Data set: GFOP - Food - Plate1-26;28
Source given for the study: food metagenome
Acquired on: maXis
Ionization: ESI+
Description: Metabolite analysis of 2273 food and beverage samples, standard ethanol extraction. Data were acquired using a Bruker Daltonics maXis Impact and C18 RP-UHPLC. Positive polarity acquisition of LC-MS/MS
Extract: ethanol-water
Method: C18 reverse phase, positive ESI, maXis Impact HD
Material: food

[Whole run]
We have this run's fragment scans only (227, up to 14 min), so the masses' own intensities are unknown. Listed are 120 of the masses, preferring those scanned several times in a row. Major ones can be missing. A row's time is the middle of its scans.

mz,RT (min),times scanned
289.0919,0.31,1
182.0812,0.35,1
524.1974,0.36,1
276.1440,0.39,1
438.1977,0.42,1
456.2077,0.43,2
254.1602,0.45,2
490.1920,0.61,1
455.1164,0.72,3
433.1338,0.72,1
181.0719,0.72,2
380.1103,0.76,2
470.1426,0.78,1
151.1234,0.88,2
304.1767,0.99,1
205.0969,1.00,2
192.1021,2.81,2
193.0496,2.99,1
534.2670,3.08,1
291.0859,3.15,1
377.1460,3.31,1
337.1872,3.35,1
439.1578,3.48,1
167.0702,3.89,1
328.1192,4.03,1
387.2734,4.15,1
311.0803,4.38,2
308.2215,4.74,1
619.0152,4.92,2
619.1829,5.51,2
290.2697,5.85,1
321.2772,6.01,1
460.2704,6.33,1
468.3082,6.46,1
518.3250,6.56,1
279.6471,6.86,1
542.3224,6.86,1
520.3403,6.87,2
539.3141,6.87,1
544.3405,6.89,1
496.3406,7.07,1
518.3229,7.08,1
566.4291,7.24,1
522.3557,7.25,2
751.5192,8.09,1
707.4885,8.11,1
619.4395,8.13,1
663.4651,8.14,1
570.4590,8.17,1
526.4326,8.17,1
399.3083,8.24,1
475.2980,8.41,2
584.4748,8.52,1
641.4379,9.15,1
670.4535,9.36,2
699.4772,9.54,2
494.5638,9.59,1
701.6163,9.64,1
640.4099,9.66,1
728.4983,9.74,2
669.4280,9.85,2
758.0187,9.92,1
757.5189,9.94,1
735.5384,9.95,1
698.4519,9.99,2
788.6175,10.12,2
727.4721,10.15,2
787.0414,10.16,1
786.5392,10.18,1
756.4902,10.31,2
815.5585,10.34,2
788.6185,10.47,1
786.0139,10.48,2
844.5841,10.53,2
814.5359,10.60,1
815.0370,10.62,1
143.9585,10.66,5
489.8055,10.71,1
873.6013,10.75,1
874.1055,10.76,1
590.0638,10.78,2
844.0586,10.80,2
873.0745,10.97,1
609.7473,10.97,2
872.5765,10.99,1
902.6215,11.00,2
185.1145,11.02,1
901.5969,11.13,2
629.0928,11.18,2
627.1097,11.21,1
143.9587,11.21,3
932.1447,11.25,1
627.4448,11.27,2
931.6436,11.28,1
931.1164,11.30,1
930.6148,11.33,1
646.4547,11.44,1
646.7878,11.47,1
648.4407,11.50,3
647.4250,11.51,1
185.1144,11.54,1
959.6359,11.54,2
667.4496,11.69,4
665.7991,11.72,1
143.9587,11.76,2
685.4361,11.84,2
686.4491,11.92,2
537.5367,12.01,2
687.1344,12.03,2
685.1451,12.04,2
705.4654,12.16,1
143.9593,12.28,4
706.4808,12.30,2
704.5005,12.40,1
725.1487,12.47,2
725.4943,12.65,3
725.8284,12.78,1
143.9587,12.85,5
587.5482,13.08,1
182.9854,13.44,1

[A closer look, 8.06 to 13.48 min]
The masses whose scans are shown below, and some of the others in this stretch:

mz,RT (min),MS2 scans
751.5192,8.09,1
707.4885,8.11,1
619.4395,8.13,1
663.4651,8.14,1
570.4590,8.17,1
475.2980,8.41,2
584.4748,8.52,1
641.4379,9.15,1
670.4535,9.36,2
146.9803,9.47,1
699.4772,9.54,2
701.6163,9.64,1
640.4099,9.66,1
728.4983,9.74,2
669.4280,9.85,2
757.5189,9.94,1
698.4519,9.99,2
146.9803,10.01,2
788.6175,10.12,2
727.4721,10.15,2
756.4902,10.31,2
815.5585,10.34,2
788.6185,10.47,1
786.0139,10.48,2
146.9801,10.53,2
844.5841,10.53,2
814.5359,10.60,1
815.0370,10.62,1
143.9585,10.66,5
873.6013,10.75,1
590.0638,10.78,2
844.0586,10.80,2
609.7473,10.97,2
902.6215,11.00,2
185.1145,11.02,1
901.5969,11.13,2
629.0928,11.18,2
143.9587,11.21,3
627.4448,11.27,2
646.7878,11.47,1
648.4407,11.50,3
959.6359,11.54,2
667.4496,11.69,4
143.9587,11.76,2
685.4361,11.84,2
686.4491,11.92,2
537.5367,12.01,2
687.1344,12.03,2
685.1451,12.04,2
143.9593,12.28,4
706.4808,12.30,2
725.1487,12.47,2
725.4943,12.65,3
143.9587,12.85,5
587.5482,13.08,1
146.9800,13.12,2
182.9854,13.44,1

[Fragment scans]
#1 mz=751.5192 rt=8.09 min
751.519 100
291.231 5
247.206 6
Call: Best ion formula, uncertain: C37H76NaO13+. Estimated probability 0.73. Likely class: Organooxygen compounds. Another ion of the same compound would help confirm this.
Annotated peaks:
  751.519: precursor
  247.206: C17H27O+

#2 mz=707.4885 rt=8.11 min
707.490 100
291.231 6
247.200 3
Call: Best ion formula, uncertain: C35H72NaO12+. Another ion of the same compound would help confirm this. Estimated probability 0.54.

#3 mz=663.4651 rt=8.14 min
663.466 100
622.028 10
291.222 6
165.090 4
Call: Composition C33H68NaO11+; not identified further. Another ion of the same compound would help confirm this.

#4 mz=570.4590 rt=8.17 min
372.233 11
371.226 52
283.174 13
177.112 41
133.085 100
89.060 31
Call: C29H64NO9+; most likely C29H60O9 as [M+NH4]+. No structure assigned. Estimated probability 0.94. Likely class: Organooxygen compounds.
Annotated peaks:
  371.226: C16H35O9+ (loss of C13H29N)
  177.112: C8H17O4+
  89.060: C4H9O2+
Ranked candidates for C29H60O9 [M+NH4]+:
  CCCCCCCCCCCC(C)OCCOCCOCCOCCOCCOCCOCCOCCO: 0.26
  CCCCCCCCCCCCCOCCOCCOCCOCCOCCOCCOCCOCCO: 0.14
  CCCCCCCCCCC(CC)OCCOCCOCCOCCOCCOCCOCCOCCO (in silico): 0.04
  CCCCCCC(CCCCCC)OCCOCCOCCOCCOCCOCCOCCOCCO (in silico): 0.03
  other: 0.53

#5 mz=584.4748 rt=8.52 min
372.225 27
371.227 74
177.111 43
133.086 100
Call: Best ion formula, uncertain: C30H66NO9+. Estimated probability 0.82.
Annotated peaks:
  372.225: C15H34NO9+
  371.227: C16H35O9+
  177.111: C8H17O4+
  133.086: C6H13O3+

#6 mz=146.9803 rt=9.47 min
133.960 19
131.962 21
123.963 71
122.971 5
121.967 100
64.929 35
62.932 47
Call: Likely inorganic or metal-containing ion. Estimated probability 0.80.

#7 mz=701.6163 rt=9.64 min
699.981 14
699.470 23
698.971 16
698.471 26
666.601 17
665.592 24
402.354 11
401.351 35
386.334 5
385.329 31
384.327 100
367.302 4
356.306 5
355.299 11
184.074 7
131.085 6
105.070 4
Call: Best ion formula, uncertain: C44H81N2O4+. A better scan would help confirm this.

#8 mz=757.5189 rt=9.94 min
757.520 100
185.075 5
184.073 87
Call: Best ion formula, uncertain: C41H75NO9P+. What was isolated is the M+1 isotope of that ion. Estimated probability 0.73.

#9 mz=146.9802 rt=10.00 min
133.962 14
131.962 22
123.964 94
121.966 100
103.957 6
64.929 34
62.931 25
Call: Likely inorganic or metal-containing ion. Estimated probability 0.80.

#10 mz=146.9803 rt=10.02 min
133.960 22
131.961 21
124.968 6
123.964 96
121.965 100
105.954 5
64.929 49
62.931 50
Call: Likely inorganic or metal-containing ion. Estimated probability 0.80.

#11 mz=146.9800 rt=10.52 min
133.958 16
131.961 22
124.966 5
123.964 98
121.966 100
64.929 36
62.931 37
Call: Likely inorganic or metal-containing ion. Estimated probability 0.80.

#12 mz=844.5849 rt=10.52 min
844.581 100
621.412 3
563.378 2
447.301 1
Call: Best ion formula, uncertain: C49H83NO8P+. A better scan would help confirm this.

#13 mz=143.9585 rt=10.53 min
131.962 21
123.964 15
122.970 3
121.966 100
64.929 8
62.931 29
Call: Likely inorganic or metal-containing ion. Estimated probability 0.80.

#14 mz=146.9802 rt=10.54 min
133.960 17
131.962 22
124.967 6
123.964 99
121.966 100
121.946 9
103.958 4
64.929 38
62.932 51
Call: Likely inorganic or metal-containing ion. Estimated probability 0.80.

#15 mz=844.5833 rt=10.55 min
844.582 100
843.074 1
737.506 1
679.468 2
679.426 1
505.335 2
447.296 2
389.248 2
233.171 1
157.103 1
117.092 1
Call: Best ion formula, uncertain: C49H83NO8P+. A better scan would help confirm this.

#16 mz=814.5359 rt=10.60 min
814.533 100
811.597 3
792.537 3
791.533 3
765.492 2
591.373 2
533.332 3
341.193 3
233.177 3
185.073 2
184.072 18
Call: Best ion formula, uncertain: C47H77NO8P+. A better scan would help confirm this.

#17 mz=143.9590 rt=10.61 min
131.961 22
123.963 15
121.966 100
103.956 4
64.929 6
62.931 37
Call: Likely inorganic or metal-containing ion. Estimated probability 0.80.

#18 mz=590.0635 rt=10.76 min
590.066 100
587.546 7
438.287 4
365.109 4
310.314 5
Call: Likely inorganic or metal-containing ion. A better scan would help confirm this. Estimated probability 0.78.

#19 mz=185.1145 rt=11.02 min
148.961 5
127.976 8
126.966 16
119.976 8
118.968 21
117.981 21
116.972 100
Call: Likely inorganic or metal-containing ion. Estimated probability 0.80.

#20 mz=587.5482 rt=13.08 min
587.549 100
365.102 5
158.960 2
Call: Composition C36H72N2NaO2+; not identified further. Another ion of the same compound would help confirm this.

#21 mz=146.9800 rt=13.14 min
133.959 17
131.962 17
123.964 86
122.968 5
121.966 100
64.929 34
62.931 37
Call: Likely inorganic or metal-containing ion. Estimated probability 0.80.

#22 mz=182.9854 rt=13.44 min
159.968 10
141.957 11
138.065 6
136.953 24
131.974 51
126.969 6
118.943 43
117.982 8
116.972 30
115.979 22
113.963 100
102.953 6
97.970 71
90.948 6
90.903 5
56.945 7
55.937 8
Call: Likely inorganic or metal-containing ion. Estimated probability 0.80.

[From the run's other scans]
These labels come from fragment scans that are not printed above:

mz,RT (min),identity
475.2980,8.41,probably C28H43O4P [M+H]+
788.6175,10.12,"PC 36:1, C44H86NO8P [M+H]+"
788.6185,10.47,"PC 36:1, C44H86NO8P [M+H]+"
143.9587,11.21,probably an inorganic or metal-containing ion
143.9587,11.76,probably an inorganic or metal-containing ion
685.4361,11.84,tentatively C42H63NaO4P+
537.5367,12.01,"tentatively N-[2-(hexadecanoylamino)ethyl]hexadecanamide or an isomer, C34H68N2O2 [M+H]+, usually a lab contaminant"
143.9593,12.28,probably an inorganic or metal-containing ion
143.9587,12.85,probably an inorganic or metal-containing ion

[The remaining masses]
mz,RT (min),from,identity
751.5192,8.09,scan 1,tentatively C37H76NaO13+
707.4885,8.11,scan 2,tentatively C35H72NaO12+
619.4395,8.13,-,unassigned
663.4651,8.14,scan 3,probably C33H68NaO11+
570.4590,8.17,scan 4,probably C29H60O9 [M+NH4]+
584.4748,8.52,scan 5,tentatively C30H66NO9+
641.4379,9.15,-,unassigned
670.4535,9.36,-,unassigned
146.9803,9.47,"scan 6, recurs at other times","probably an inorganic or metal-containing ion (perhaps background, or a peak's tail)"
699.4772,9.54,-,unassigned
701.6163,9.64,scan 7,tentatively C44H81N2O4+
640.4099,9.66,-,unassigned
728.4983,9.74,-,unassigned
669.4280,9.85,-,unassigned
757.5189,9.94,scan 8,perhaps an isotope peak of C41H75NO9P+
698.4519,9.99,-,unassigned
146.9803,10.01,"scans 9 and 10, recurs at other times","probably an inorganic or metal-containing ion (perhaps background, or a peak's tail)"
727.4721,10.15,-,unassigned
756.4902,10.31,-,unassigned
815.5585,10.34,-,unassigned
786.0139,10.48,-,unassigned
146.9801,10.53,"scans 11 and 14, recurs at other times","probably an inorganic or metal-containing ion (perhaps background, or a peak's tail)"
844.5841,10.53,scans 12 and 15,tentatively C49H83NO8P+
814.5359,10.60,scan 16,tentatively C47H77NO8P+
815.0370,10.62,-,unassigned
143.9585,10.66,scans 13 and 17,probably an inorganic or metal-containing ion
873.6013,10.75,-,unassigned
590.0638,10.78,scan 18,probably an inorganic or metal-containing ion
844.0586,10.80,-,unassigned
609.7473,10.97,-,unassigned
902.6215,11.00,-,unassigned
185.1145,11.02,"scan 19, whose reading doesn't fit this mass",unassigned
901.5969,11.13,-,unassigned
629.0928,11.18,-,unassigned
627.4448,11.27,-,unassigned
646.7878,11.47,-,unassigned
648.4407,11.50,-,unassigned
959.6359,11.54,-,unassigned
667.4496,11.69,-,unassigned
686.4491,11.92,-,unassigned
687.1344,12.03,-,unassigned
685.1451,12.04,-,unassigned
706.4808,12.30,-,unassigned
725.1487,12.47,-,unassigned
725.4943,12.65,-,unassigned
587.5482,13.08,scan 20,probably C36H72N2NaO2+
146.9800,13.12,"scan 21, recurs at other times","probably an inorganic or metal-containing ion (perhaps background, or a peak's tail)"
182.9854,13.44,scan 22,probably an inorganic or metal-containing ion